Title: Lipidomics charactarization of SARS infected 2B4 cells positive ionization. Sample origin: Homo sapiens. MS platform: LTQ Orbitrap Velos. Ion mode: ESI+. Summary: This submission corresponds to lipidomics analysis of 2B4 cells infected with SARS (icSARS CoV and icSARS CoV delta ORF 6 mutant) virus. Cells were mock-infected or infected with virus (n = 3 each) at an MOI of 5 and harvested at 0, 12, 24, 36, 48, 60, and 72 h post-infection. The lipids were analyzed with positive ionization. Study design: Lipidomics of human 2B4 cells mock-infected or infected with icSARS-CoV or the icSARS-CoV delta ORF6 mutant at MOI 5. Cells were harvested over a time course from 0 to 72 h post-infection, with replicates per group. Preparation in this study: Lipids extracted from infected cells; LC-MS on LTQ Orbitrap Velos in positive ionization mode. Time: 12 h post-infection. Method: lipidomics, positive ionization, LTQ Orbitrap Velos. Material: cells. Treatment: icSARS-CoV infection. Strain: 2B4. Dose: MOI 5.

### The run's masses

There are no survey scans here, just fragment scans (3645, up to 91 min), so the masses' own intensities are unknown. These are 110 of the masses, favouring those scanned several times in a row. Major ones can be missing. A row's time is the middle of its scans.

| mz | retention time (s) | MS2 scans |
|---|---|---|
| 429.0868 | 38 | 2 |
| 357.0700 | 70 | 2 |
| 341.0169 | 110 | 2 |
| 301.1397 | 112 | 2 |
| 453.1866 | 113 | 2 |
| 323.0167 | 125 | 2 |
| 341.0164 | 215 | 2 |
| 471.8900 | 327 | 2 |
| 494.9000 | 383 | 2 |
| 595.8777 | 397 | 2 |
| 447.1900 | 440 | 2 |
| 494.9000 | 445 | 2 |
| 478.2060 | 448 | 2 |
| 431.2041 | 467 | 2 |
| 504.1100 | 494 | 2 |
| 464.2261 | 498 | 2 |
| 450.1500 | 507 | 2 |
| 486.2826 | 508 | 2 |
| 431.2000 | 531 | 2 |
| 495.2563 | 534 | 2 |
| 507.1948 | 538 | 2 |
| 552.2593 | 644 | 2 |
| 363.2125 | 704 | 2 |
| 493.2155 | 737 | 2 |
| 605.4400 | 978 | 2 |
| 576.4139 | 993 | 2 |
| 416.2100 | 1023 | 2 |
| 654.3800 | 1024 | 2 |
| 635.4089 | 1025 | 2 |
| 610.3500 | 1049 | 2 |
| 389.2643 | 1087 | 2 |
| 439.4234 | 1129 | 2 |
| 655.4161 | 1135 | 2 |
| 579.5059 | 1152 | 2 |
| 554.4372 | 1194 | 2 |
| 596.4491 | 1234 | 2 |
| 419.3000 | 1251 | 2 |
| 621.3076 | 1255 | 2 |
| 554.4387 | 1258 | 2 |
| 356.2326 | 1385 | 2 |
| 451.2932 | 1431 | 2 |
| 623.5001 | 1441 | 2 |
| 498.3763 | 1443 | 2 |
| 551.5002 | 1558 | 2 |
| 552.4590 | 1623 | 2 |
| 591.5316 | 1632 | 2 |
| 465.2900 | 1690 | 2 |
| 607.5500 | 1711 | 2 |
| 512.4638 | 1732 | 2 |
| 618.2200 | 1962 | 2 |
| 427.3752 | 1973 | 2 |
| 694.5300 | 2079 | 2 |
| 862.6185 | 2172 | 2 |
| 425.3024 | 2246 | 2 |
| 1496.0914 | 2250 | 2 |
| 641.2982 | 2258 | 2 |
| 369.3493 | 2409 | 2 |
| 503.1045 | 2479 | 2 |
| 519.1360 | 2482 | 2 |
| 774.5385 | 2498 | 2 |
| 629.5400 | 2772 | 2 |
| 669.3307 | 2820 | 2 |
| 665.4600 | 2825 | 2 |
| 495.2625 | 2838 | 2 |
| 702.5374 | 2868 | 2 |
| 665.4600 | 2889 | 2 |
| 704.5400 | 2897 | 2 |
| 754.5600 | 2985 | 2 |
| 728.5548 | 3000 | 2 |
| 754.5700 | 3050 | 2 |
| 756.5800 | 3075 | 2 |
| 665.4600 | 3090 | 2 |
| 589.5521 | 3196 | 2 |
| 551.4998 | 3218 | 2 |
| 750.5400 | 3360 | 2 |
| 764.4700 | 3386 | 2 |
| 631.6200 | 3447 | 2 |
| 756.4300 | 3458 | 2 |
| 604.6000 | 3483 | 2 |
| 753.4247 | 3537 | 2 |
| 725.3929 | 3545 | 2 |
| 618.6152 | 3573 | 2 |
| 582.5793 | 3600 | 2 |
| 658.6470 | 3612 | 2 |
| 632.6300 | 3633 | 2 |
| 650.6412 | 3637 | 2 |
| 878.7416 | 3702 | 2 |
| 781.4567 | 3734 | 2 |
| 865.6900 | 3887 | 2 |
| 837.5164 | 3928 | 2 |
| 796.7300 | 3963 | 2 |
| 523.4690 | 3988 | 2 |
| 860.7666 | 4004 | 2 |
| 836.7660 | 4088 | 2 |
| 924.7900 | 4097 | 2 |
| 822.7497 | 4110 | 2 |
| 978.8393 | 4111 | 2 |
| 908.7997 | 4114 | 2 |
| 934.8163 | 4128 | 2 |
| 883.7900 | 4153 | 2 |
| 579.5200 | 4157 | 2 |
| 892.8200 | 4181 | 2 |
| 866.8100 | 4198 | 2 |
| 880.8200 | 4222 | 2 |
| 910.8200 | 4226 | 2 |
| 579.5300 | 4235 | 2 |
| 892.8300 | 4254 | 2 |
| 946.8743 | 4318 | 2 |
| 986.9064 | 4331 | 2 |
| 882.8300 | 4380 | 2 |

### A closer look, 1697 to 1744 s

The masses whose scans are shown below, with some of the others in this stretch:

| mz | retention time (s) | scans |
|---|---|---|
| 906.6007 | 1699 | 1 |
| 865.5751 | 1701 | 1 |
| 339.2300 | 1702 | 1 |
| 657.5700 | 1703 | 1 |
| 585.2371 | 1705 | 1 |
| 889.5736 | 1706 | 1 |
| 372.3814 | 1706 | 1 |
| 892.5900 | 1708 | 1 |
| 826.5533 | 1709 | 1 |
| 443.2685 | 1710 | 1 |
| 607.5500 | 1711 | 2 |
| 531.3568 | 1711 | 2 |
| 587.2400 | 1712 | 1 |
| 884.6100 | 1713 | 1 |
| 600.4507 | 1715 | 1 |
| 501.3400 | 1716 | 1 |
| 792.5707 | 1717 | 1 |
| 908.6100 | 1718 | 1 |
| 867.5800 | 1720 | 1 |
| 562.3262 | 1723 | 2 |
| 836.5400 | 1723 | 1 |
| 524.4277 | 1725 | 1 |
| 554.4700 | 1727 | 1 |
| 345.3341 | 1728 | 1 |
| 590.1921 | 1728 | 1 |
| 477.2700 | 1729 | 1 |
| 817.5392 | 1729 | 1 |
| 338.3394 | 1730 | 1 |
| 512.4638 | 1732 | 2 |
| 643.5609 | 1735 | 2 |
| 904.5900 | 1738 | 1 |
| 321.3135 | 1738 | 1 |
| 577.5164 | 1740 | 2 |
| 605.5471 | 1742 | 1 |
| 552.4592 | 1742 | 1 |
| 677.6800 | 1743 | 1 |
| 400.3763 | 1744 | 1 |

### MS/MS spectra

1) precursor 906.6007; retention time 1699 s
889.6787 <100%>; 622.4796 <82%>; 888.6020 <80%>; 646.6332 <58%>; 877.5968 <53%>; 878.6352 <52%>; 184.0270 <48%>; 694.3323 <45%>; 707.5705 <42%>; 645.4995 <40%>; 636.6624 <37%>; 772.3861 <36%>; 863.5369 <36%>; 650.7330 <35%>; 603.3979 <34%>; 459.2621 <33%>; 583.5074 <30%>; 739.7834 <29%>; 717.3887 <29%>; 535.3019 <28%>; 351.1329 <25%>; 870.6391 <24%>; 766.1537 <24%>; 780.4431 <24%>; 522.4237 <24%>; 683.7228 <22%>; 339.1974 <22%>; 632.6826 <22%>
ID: Best ion formula, uncertain: C47H89NO13P+. Another ion of the same compound would help confirm this.

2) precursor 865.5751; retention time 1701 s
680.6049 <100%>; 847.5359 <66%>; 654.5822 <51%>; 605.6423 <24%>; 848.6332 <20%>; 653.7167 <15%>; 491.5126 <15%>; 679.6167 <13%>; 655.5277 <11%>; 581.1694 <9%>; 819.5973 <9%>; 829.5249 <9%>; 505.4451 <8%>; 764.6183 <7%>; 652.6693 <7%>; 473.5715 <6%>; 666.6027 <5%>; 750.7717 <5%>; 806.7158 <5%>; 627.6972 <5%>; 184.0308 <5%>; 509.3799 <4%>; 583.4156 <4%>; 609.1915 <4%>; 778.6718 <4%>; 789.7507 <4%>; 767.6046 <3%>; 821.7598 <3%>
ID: Best ion formula, uncertain: C45H86O13P+. Another ion of the same compound would help confirm this.

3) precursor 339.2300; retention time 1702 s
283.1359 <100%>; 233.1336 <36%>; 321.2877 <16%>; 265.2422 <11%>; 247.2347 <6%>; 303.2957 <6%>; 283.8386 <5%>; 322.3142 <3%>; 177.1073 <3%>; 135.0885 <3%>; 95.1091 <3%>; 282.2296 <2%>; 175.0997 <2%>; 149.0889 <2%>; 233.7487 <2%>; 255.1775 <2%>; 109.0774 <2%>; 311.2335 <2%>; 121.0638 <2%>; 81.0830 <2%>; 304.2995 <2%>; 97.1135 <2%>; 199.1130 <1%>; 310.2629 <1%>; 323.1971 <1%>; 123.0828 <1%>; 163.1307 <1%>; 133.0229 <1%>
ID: Composition C23H31O2+; not identified further. This scan alone may not settle the call. Much of the strong signal is not assigned to this ion.

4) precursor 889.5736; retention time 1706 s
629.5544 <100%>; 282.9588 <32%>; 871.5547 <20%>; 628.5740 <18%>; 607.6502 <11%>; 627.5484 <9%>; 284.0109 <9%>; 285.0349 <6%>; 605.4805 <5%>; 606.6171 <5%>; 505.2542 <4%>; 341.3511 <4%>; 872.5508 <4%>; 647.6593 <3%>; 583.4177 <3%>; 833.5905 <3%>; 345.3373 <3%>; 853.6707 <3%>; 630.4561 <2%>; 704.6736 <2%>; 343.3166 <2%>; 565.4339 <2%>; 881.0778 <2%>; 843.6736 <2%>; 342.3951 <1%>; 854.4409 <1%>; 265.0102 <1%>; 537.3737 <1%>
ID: Best ion formula, uncertain: C47H86O13P+.

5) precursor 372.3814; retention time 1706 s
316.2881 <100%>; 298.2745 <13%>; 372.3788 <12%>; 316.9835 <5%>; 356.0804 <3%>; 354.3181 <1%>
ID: Composition C23H50NO2+; not identified further. This scan alone may not settle the call. Much of the strong signal is not assigned to this ion.

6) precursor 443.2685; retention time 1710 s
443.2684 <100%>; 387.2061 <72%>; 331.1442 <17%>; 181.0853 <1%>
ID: Best ion formula, uncertain: C27H40O3P+. Class: Benzene and substituted derivatives.
Peak assignments: m/z 331.1442 C19H24O3P+ | m/z 387.2061 C23H32O3P+ (loss of C4H8) | m/z 443.2684 precursor

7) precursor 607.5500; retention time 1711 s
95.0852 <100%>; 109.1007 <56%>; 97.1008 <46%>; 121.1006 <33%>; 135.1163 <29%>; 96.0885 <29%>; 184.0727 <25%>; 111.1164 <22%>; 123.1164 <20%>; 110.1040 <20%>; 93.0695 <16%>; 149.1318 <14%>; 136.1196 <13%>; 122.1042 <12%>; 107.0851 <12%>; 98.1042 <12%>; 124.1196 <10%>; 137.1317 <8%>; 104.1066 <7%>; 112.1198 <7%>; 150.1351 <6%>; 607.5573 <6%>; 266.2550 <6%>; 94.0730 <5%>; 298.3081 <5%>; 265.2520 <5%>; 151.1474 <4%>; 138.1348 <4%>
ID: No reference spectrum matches. No formula scored well. Small ions: 149.1318 C11H17+, 137.1317 C10H17+, 135.1163 C10H15+, 123.1164 C9H15+, 121.1006 C9H13+, 111.1164 C8H15+, 109.1007 C8H13+, 107.0851 C8H11+, 104.1066 C5H14NO+, 97.1008 C7H13+, 95.0852 C7H11+, 93.0695 C7H9+.

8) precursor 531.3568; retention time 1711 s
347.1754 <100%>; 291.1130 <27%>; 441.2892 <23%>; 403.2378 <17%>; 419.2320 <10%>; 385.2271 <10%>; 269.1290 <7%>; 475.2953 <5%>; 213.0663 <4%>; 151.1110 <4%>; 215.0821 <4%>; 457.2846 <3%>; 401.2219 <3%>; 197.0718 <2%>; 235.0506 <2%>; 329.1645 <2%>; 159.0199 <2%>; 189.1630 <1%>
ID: C32H52O4P+; most likely C32H51O4P as [M+H]+. No structure assigned. Class: Benzene and substituted derivatives.
Peak assignments: m/z 213.0663 C10H14O3P+ | m/z 269.1290 C14H22O3P+ | m/z 291.1130 C16H20O3P+ | m/z 347.1754 C20H28O3P+ | m/z 403.2378 C24H36O3P+ | m/z 419.2320 C24H36O4P+ | m/z 475.2953 C28H44O4P+ (loss of C4H8)
Ranked candidates for C32H51O4P [M+H]+: CC(C)(C)c1ccc(OP(OCCCCO)Oc2ccc(C(C)(C)C)cc2C(C)(C)C)c(C(C)(C)C)c1 (in silico) (0.15) | other (0.85)

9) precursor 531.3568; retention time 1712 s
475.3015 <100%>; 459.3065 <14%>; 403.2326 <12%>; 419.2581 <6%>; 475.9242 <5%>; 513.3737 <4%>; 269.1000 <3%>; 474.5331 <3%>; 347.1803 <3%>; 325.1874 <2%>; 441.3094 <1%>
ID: Best ion formula, uncertain: C32H52O4P+. This scan alone may not settle the call.

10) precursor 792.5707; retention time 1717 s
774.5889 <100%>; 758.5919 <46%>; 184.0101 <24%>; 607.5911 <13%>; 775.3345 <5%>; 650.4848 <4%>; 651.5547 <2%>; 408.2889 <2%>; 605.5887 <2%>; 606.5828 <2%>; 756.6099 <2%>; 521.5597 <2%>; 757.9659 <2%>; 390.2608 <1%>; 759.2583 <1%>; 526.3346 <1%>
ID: Best ion formula, uncertain: C42H83NO10P+. This scan alone may not settle the call. Much of the strong signal is not assigned to this ion.

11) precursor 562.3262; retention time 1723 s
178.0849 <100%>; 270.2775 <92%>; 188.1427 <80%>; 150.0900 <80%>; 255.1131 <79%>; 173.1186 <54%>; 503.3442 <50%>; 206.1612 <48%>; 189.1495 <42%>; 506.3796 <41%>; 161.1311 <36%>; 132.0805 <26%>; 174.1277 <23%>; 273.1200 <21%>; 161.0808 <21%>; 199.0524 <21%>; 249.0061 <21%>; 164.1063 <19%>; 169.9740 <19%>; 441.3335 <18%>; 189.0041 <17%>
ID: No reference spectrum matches. No formula scored well. Small ions: 164.1063 C10H14NO+, 161.1311 C12H17+, 132.0805 C9H10N+.

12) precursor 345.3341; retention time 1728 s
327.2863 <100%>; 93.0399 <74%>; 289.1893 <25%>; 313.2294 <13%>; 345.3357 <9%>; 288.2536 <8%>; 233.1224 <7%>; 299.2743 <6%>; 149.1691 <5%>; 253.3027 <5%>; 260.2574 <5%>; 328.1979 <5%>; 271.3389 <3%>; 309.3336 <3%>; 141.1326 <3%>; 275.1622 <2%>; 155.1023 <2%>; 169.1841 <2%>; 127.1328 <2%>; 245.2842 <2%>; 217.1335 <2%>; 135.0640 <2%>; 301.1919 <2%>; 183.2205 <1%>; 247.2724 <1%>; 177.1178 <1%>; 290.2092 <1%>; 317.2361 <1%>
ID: Best ion formula, uncertain: C21H45O3+. This scan alone may not settle the call. Much of the strong signal is not assigned to this ion.

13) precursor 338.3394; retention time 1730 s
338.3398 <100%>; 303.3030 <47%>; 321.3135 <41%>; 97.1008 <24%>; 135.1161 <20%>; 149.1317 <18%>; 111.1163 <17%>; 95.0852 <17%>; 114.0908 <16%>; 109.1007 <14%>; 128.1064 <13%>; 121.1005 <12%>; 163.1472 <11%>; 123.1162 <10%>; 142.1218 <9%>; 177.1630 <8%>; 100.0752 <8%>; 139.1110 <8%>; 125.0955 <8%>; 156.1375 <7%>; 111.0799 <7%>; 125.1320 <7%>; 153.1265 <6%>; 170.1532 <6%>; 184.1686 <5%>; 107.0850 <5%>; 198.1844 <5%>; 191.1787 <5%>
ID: C22H44NO+; most likely C22H43NO as [M+H]+. No structure assigned. Class: Fatty Acyls.
Peak assignments: m/z 95.0852 C7H11+ | m/z 97.1008 C7H13+ | m/z 100.0752 C5H10NO+ | m/z 107.0850 C8H11+ | m/z 109.1007 C8H13+ | m/z 111.0799 C7H11O+ | m/z 111.1163 C8H15+ | m/z 114.0908 C6H12NO+ | m/z 121.1005 C9H13+ | m/z 123.1162 C9H15+ | m/z 125.0955 C8H13O+ | m/z 125.1320 C9H17+ | m/z 128.1064 C7H14NO+ | m/z 135.1161 C10H15+ | m/z 139.1110 C9H15O+ | m/z 142.1218 C8H16NO+ | m/z 149.1317 C11H17+ | m/z 153.1265 C10H17O+ | m/z 156.1375 C9H18NO+ | m/z 163.1472 C12H19+ | m/z 170.1532 C10H20NO+ | m/z 177.1630 C13H21+ | m/z 184.1686 C11H22NO+ | m/z 198.1844 C12H24NO+ | m/z 303.3030 C22H39+ (loss of H2O + NH3) | m/z 321.3135 C22H41O+ (loss of NH3) | m/z 338.3398 precursor

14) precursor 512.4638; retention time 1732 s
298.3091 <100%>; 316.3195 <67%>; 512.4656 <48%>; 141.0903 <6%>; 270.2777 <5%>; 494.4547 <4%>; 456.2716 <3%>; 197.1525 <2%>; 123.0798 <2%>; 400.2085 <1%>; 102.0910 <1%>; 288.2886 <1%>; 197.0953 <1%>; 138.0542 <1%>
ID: Best ion formula, uncertain: C31H62NO4+.
Peak assignments: m/z 141.0903 C8H13O2+ | m/z 270.2777 C17H36NO+ | m/z 298.3091 C19H40NO+ | m/z 316.3195 C19H42NO2+ | m/z 512.4656 precursor

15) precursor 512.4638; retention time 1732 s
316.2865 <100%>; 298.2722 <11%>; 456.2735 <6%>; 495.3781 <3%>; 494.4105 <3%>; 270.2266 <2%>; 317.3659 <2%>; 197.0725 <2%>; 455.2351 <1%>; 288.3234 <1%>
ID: Best ion formula, uncertain: C31H62NO4+. This scan alone may not settle the call.

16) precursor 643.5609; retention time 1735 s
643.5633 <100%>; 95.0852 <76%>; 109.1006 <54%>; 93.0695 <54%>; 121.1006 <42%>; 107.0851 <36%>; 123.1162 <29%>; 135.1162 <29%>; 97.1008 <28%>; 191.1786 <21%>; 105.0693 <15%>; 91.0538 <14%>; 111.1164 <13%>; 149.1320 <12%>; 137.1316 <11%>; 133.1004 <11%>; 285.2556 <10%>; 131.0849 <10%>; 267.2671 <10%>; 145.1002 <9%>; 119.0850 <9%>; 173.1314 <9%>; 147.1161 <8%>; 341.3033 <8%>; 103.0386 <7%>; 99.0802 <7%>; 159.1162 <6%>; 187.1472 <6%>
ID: Best ion formula, uncertain: C42H75O4+.
Peak assignments: m/z 91.0538 C7H7+ | m/z 93.0695 C7H9+ | m/z 95.0852 C7H11+ | m/z 97.1008 C7H13+ | m/z 99.0802 C6H11O+ | m/z 103.0386 C4H7O3+ | m/z 105.0693 C8H9+ | m/z 107.0851 C8H11+ | m/z 109.1006 C8H13+ | m/z 111.1164 C8H15+ | m/z 119.0850 C9H11+ | m/z 121.1006 C9H13+ | m/z 123.1162 C9H15+ | m/z 131.0849 C10H11+ | m/z 133.1004 C10H13+ | m/z 135.1162 C10H15+ | m/z 137.1316 C10H17+ | m/z 145.1002 C11H13+ | m/z 147.1161 C11H15+ | m/z 149.1320 C11H17+ | m/z 159.1162 C12H15+ | m/z 173.1314 C13H17+ | m/z 187.1472 C14H19+ | m/z 191.1786 C14H23+ | m/z 267.2671 C18H35O+ | m/z 285.2556 C21H33+ | m/z 341.3033 C21H41O3+ | m/z 643.5633 precursor

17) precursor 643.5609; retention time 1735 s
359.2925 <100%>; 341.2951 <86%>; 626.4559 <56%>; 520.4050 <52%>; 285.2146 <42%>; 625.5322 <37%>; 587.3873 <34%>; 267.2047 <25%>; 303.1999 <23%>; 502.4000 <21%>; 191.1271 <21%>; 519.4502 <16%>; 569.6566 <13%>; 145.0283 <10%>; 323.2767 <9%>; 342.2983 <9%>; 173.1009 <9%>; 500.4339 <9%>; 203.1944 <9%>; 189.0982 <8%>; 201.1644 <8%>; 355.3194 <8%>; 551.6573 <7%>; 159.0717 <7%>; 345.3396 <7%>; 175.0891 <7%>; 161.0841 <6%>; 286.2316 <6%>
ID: Best ion formula, uncertain: C42H75O4+. This scan alone may not settle the call. Much of the strong signal is not assigned to this ion.

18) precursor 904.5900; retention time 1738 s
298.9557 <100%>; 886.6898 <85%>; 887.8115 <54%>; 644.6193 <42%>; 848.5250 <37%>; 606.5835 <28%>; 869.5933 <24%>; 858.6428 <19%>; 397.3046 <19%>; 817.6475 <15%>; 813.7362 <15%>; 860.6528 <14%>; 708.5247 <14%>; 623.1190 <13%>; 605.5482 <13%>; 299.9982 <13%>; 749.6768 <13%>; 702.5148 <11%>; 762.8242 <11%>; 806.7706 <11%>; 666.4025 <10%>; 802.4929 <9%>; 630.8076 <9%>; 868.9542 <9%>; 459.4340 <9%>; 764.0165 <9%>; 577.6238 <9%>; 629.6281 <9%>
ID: Best ion formula, uncertain: C47H87NO13P+. This scan alone may not settle the call. Much of the strong signal is not assigned to this ion.

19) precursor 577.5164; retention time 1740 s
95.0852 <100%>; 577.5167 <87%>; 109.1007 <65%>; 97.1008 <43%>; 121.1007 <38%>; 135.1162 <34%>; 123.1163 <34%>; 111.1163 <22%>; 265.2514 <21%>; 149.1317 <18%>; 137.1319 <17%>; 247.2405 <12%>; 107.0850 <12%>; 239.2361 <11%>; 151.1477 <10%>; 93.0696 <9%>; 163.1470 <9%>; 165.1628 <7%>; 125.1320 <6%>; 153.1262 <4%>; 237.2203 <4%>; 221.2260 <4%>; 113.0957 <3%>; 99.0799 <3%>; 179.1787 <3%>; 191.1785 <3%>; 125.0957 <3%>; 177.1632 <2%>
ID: Composition C37H69O4+; not identified further.
Peak assignments: m/z 93.0696 C7H9+ | m/z 95.0852 C7H11+ | m/z 97.1008 C7H13+ | m/z 107.0850 C8H11+ | m/z 109.1007 C8H13+ | m/z 111.1163 C8H15+ | m/z 121.1007 C9H13+ | m/z 123.1163 C9H15+ | m/z 125.1320 C9H17+ | m/z 135.1162 C10H15+ | m/z 137.1319 C10H17+ | m/z 149.1317 C11H17+ | m/z 151.1477 C11H19+ | m/z 153.1262 C10H17O+ | m/z 163.1470 C12H19+ | m/z 165.1628 C12H21+ | m/z 237.2203 C16H29O+ | m/z 239.2361 C16H31O+ | m/z 247.2405 C18H31+ | m/z 265.2514 C18H33O+ | m/z 577.5167 precursor

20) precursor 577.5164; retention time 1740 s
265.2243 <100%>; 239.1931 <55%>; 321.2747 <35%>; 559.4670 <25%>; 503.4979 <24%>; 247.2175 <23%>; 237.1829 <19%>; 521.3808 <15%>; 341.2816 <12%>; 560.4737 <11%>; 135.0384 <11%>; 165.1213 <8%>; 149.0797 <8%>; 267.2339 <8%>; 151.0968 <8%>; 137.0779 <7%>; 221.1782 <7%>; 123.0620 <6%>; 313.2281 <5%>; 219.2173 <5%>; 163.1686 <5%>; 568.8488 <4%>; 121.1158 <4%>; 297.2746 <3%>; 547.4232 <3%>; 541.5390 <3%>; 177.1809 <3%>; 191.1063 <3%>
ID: Composition C37H69O4+; not identified further. This scan alone may not settle the call.

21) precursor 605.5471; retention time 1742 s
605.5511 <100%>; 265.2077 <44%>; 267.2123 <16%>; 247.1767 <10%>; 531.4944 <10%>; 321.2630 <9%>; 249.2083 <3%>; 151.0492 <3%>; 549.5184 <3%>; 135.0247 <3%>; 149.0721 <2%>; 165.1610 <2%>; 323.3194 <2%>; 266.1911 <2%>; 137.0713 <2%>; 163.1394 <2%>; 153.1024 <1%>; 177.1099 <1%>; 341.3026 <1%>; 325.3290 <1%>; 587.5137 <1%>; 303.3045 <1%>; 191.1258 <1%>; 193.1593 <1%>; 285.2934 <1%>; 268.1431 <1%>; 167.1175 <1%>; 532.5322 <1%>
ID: Composition C39H73O4+; not identified further. This scan alone may not settle the call.

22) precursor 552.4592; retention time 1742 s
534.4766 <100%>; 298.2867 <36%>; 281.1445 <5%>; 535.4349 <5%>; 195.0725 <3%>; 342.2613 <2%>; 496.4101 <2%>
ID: Best ion formula, uncertain: C33H62NO5+. This scan alone may not settle the call.

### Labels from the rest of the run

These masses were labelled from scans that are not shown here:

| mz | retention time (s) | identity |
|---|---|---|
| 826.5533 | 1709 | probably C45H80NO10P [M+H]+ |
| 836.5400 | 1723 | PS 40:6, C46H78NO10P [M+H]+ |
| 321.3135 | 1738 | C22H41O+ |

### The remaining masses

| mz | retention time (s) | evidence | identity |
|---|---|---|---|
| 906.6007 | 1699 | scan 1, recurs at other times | tentatively C47H89NO13P+ (perhaps background, or a peak's tail) |
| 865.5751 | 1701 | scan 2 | tentatively C45H86O13P+ |
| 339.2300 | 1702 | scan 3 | probably C23H31O2+ (the spectrum may be mixed) |
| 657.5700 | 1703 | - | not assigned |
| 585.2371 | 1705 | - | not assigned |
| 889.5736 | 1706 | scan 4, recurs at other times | tentatively C47H86O13P+ (perhaps background, or a peak's tail) |
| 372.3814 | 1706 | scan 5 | probably C23H50NO2+ (the spectrum may be mixed) |
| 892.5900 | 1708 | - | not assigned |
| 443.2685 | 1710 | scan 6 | tentatively C27H40O3P+ |
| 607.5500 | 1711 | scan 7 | not assigned |
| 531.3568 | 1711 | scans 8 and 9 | probably C32H51O4P [M+H]+ |
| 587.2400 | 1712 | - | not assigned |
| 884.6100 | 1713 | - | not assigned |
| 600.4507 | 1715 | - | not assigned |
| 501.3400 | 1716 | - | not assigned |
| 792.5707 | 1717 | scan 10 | tentatively C42H83NO10P+ (the spectrum may be mixed) |
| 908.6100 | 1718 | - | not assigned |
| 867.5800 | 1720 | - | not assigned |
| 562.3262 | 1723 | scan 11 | not assigned |
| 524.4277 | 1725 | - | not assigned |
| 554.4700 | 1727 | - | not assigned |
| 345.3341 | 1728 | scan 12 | tentatively C21H45O3+ (the spectrum may be mixed) |
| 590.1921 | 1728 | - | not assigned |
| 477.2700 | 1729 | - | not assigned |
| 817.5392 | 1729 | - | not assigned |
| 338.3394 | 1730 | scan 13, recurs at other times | probably C22H43NO [M+H]+ (perhaps background, or a peak's tail) |
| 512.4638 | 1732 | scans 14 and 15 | tentatively C31H62NO4+ |
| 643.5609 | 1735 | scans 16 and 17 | tentatively C42H75O4+ |
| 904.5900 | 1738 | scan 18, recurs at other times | tentatively C47H87NO13P+ (the spectrum may be mixed) (perhaps background, or a peak's tail) |
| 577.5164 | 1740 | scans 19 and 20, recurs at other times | C37H69O4+ (perhaps background, or a peak's tail) |
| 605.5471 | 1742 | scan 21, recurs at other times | probably C39H73O4+ (perhaps background, or a peak's tail) |
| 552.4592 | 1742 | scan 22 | tentatively C33H62NO5+ |
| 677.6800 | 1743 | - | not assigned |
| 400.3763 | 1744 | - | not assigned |